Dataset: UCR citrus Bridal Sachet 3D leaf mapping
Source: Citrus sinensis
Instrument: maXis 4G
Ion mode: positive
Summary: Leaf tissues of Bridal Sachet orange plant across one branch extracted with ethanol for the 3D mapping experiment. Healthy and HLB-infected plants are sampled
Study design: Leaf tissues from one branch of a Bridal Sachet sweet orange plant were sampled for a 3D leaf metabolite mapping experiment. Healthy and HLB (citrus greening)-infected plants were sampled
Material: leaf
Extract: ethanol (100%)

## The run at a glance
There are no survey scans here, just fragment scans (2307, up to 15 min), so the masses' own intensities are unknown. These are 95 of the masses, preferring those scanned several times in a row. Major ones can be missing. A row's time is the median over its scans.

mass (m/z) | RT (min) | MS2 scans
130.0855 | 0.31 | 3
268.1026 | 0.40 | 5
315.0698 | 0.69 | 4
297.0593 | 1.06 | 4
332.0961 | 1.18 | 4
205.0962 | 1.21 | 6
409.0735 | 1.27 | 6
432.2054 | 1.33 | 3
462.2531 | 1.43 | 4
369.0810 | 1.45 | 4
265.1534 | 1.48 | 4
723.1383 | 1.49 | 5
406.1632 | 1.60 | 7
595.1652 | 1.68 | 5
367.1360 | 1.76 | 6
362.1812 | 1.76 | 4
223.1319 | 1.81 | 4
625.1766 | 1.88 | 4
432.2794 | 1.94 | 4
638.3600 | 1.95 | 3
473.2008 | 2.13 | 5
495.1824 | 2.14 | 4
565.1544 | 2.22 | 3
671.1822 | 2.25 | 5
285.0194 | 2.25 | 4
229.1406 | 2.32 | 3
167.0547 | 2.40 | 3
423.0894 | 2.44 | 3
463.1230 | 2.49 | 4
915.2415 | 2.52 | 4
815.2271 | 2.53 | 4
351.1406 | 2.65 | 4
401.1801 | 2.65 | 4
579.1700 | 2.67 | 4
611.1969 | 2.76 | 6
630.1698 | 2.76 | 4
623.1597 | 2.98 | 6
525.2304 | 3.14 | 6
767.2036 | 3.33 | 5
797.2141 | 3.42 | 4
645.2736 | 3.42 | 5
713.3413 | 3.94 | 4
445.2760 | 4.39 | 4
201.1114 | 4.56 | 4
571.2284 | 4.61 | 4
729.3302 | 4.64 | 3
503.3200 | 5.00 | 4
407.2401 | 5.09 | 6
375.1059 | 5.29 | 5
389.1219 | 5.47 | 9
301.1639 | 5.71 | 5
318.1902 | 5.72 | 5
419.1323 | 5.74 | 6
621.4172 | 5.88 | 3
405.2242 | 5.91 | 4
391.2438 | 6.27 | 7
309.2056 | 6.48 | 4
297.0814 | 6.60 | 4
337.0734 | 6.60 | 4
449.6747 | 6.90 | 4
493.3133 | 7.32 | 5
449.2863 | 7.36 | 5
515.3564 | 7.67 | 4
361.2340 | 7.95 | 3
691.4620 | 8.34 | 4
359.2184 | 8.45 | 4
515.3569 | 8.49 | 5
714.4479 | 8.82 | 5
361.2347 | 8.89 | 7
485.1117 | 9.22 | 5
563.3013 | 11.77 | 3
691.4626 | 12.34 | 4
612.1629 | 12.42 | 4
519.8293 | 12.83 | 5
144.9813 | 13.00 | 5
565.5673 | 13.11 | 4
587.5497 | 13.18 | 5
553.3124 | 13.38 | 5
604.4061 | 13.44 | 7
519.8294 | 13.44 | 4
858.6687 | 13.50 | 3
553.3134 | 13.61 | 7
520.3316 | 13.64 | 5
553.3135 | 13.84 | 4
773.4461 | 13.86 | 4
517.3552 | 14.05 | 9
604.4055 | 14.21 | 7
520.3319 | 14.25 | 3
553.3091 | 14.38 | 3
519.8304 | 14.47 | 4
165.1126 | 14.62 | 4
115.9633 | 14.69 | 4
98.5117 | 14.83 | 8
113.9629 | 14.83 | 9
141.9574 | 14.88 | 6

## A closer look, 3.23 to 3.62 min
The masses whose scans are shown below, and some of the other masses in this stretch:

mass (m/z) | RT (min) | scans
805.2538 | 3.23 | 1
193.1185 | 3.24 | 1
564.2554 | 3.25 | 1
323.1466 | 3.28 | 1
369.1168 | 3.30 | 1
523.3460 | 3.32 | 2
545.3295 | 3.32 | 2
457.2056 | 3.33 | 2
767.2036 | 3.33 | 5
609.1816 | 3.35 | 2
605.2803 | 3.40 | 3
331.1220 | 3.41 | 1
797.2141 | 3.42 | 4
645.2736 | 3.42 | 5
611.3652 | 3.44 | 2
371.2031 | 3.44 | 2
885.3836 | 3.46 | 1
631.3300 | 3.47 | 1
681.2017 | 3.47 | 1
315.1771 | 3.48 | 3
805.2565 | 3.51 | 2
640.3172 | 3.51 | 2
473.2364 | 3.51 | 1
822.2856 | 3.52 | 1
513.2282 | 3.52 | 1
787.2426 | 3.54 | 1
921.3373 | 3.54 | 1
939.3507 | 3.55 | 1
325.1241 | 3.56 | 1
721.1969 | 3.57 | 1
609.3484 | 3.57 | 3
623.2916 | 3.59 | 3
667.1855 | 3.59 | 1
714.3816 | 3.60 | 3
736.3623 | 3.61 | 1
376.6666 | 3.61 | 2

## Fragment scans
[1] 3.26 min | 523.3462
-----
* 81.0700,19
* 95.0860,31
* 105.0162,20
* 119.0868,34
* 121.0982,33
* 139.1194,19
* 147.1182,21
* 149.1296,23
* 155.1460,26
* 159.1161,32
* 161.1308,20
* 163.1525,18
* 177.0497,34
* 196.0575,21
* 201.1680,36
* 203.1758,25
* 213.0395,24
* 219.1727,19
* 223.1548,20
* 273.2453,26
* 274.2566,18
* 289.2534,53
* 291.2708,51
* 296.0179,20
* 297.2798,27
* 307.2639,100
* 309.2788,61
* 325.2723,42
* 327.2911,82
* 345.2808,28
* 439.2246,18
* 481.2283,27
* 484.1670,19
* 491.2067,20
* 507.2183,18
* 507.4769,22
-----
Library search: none. No formula scored well. Small ions: 95.0860 C7H11+, 81.0700 C6H9+.

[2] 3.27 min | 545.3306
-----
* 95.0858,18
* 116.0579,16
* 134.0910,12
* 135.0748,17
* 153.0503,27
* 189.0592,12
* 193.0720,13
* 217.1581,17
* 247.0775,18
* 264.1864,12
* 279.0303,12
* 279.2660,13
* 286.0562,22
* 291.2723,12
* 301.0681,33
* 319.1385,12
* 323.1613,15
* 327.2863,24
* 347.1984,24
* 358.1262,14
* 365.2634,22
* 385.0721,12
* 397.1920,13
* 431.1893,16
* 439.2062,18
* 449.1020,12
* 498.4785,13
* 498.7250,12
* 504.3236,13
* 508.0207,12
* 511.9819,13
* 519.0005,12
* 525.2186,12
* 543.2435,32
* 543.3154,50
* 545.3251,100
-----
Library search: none. No formula scored well. Neutral losses: C6H12O6 to 365.2634. Small ions: 95.0858 C7H11+.

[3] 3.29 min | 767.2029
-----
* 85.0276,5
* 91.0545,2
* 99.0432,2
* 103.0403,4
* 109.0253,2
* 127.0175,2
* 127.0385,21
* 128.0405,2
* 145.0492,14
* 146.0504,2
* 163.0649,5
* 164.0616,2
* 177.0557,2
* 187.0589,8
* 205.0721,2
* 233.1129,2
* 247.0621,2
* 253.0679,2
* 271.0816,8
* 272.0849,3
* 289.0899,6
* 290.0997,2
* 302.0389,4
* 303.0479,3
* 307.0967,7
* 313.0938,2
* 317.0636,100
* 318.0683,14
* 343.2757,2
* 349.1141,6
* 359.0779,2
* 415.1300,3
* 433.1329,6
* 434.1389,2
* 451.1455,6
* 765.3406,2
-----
Ion C34H39O20+, likely [M+H]+ of C34H38O20; structure open.
Chance of each structure for C34H38O20 [M+H]+: COc1cc(-c2oc3cc(O)cc(O)c3c(=O)c2OC2OC(COC(=O)CC(C)(O)CC(=O)O)C(O)C(O)C2OC2OC(C)C(=O)C(O)C2O)ccc1O (in silico) (0.11) | other (0.89)

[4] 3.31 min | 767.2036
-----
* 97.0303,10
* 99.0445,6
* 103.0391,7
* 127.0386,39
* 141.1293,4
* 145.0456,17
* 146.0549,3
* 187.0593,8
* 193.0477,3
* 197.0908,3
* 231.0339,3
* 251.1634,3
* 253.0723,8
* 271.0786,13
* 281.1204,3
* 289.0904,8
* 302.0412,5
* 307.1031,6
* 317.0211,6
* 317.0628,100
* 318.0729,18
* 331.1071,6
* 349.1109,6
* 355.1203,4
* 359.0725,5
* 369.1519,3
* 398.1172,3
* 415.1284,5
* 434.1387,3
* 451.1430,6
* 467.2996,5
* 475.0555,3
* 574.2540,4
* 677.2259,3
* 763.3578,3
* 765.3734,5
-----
Ion C34H39O20+, likely [M+H]+ of C34H38O20; structure open.
Chance of each structure for C34H38O20 [M+H]+: COc1cc(-c2oc3cc(O)cc(O)c3c(=O)c2OC2OC(COC(=O)CC(C)(O)CC(=O)O)C(O)C(O)C2OC2OC(C)C(=O)C(O)C2O)ccc1O (in silico) (0.11) | other (0.89)

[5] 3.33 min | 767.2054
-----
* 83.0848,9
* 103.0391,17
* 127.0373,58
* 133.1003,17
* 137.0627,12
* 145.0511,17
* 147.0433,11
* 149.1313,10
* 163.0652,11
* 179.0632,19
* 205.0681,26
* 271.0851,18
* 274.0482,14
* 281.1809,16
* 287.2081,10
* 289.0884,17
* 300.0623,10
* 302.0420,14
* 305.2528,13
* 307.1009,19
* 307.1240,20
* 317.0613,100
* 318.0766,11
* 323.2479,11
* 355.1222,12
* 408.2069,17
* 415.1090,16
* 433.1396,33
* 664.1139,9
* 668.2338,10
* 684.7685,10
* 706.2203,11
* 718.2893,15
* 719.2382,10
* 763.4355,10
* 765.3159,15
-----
Ion C34H39O20+, likely [M+H]+ of C34H38O20; structure open. This scan alone may not settle the call.
Chance of each structure for C34H38O20 [M+H]+: COc1cc(-c2oc3cc(O)cc(O)c3c(=O)c2OC2OC(COC(=O)CC(C)(O)CC(=O)O)C(O)C(O)C2OC2OC(C)C(=O)C(O)C2O)ccc1O (in silico) (0.10) | other (0.90)

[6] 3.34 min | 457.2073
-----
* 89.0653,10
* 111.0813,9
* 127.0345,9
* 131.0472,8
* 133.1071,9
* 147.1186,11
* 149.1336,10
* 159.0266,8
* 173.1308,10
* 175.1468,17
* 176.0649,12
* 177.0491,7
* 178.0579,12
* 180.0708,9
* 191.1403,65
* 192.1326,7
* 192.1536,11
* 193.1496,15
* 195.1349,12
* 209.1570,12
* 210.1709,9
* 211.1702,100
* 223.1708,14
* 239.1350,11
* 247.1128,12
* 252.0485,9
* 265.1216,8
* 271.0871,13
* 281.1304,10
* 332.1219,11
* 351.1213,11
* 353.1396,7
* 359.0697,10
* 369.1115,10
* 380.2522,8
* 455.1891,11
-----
Best ion formula, uncertain: C22H33O10+. This scan alone may not settle the call. Some main peaks are unassigned, so the spectrum may be mixed.

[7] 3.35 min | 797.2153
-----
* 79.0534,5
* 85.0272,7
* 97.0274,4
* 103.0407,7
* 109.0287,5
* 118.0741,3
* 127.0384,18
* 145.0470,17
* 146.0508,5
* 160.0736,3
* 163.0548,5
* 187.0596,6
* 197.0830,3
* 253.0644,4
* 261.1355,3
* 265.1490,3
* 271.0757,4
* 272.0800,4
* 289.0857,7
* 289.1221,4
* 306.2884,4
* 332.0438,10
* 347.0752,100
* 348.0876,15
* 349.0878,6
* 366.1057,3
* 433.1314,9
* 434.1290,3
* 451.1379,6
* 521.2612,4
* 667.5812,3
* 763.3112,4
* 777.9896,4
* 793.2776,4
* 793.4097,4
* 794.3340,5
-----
Best ion formula, uncertain: C35H41O21+.

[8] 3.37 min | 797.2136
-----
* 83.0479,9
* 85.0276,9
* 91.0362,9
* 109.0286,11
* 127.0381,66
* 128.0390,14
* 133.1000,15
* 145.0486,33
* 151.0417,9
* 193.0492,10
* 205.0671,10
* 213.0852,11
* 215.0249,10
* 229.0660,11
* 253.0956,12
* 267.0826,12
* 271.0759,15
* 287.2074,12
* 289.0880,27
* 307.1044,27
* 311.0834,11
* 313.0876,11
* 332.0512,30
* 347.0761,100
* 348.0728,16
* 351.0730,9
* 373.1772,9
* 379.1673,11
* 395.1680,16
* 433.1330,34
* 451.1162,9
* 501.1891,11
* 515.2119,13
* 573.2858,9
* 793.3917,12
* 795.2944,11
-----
Best ion formula, uncertain: C35H41O21+.

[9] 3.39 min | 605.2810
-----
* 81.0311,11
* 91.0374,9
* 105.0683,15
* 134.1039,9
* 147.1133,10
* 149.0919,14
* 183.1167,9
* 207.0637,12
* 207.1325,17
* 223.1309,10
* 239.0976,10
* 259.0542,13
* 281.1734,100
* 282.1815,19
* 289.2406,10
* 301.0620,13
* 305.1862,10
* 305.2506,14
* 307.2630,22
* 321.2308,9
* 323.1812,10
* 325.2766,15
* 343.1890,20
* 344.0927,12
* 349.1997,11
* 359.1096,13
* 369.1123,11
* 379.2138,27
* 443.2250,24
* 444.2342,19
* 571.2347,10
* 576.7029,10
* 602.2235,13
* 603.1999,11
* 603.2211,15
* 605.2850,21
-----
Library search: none. No formula scored well. Neutral losses: C6H10O5 to 443.2250, C12H20O10 to 281.1734. Small ions: 91.0374 C3H7O3+.

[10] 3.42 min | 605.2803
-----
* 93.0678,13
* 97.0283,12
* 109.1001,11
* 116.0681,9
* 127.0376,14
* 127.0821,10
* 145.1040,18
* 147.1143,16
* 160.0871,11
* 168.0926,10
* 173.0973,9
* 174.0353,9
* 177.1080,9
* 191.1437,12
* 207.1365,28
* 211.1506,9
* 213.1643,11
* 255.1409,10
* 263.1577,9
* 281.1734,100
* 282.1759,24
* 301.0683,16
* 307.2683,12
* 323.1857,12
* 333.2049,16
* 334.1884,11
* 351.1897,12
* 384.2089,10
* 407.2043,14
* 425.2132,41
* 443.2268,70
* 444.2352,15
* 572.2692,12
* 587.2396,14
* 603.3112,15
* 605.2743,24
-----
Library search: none. No formula scored well. Neutral losses: C6H10O5 to 443.2268, C6H12O6 to 425.2132, C12H20O10 to 281.1734.

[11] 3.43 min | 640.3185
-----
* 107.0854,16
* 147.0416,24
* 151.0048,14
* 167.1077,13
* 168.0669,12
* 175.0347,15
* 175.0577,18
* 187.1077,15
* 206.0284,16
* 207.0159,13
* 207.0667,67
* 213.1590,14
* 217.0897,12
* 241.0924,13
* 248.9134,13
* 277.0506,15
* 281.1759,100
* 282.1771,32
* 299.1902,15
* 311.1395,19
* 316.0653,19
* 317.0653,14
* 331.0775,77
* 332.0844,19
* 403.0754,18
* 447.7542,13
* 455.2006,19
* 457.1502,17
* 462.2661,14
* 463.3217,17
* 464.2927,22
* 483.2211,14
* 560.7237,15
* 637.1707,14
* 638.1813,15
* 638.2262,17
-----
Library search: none. No formula scored well. Small ions: 107.0854 C8H11+.

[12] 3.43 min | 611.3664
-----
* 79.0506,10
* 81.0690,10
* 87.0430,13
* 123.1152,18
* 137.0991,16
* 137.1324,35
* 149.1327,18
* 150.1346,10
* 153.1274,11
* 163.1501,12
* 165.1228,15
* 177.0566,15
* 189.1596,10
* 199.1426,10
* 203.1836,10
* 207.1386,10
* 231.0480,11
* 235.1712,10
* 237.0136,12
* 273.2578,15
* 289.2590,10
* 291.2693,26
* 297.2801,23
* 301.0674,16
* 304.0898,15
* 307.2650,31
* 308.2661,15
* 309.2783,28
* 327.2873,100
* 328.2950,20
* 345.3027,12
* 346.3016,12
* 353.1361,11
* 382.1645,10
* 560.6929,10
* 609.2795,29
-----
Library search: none. No formula scored well. Small ions: 149.1327 C11H17+, 137.1324 C10H17+, 87.0430 C4H7O2+.

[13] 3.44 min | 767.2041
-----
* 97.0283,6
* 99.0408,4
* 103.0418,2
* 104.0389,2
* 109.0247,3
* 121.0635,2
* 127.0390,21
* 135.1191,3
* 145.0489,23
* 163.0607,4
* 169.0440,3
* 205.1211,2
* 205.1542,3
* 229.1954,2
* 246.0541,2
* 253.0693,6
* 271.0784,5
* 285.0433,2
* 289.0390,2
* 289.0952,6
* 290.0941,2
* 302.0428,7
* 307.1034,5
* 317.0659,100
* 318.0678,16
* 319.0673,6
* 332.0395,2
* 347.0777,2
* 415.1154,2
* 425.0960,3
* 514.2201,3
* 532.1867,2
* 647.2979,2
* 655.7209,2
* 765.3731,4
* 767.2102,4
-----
Ion C34H39O20+, likely [M+H]+ of C34H38O20; structure open.
Chance of each structure for C34H38O20 [M+H]+: COc1cc(-c2oc3cc(O)cc(O)c3c(=O)c2OC2OC(COC(=O)CC(C)(O)CC(=O)O)C(O)C(O)C2OC2OC(C)C(=O)C(O)C2O)ccc1O (in silico) (0.11) | other (0.89)

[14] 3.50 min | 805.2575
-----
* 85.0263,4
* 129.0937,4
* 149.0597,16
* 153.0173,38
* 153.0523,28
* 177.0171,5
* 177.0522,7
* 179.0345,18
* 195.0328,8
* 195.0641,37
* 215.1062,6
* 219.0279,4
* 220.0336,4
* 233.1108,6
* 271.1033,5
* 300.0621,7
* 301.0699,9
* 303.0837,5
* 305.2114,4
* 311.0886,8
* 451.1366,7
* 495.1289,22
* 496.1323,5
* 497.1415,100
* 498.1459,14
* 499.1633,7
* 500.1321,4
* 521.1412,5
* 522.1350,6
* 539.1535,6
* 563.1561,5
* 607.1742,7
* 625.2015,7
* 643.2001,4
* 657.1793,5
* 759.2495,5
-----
Best ion formula, uncertain: C38H45O19+.

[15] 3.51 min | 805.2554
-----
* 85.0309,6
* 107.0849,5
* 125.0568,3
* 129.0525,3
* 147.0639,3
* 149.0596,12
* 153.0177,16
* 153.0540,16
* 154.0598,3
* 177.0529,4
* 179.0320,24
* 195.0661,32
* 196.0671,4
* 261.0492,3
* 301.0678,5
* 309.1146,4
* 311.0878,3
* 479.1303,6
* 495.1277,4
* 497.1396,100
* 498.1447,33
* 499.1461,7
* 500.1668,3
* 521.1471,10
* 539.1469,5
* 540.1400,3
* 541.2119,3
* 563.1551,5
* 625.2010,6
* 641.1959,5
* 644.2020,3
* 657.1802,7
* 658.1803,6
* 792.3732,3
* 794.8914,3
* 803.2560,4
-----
Best ion formula, uncertain: C38H45O19+.

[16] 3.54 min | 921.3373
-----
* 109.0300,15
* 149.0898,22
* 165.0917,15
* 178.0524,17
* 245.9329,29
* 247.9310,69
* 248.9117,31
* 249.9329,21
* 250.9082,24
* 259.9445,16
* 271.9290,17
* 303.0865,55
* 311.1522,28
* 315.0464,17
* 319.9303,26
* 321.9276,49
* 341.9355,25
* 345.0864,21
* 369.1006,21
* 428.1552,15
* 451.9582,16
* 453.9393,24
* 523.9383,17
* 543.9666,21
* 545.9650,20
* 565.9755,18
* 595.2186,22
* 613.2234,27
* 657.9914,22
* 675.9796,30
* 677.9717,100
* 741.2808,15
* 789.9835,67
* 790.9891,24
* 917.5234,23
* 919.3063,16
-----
Best ion formula, uncertain: C44H57O21+. Another ion of the same compound would help confirm this. Some main peaks are unassigned, so the spectrum may be mixed.

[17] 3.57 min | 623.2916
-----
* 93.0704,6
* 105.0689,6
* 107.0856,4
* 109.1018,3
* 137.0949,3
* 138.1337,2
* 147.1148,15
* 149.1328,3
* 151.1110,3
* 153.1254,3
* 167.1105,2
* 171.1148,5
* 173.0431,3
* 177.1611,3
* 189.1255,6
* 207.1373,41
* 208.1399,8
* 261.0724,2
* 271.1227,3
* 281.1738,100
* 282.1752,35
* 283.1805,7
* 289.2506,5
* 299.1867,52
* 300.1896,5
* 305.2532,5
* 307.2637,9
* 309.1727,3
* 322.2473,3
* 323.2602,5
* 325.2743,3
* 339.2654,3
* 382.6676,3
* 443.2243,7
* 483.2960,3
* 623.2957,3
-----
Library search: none. No formula scored well. Neutral losses: C12H20O10 to 299.1867. Small ions: 93.0704 C7H9+.

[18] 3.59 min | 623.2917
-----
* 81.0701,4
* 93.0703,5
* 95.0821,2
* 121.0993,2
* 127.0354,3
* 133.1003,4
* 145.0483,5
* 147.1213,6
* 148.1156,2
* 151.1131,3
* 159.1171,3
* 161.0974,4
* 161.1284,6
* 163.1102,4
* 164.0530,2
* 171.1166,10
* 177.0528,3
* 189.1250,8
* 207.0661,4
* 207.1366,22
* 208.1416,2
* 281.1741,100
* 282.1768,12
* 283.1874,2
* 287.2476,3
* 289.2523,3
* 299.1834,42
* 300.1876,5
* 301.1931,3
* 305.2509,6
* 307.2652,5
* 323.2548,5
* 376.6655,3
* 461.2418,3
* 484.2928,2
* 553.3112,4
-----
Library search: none. No formula scored well. Neutral losses: C12H20O10 to 299.1834. Small ions: 171.1166 C13H15+.

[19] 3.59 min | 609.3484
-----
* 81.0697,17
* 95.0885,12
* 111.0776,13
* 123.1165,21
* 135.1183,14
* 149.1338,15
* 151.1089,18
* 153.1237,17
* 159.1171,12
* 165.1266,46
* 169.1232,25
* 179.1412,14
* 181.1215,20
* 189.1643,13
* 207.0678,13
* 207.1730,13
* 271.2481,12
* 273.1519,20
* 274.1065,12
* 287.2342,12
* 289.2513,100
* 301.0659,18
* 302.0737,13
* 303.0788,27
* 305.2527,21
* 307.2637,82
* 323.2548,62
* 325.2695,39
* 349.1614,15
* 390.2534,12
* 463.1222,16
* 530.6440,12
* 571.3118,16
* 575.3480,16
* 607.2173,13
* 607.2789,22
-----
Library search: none. No formula scored well. Small ions: 169.1232 C10H17O2+, 159.1171 C12H15+, 123.1165 C9H15+, 81.0697 C6H9+.

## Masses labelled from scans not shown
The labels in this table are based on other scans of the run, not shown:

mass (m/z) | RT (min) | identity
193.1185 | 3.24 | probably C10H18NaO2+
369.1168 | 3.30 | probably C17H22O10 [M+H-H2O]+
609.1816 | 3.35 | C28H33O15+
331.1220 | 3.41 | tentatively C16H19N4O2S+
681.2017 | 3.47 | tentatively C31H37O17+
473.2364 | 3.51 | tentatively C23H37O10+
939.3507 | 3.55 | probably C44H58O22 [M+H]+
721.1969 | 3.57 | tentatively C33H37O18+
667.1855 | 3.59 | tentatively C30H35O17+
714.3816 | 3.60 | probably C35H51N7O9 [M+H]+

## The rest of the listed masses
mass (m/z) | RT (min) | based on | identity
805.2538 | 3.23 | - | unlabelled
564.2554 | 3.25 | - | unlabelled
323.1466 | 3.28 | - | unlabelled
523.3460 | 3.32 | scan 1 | unlabelled
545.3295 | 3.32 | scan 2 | unlabelled
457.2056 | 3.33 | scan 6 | tentatively C22H33O10+ (the spectrum may be mixed)
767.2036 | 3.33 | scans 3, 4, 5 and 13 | probably C34H38O20 [M+H]+
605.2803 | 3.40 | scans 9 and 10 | unlabelled
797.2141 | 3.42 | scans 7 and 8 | tentatively C35H41O21+
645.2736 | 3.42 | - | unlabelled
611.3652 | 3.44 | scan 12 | unlabelled
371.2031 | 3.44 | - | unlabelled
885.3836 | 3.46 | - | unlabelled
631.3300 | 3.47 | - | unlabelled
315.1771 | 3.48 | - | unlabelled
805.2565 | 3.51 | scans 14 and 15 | tentatively C38H45O19+
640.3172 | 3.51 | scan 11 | unlabelled
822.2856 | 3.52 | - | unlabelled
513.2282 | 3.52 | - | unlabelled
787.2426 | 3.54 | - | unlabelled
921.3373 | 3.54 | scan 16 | tentatively C44H57O21+ (the spectrum may be mixed)
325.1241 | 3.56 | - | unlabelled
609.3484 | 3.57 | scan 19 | unlabelled
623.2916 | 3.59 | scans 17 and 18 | unlabelled
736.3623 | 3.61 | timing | probably [M+Na]+ of the molecule that gives 714.3816 (C35H51N7O9)
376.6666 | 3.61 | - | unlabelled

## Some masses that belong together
- At 3.60 min, 2 masses probably come from one molecule, C35H51N7O9: 714.3816 [M+H]+ and 736.3623 [M+Na]+.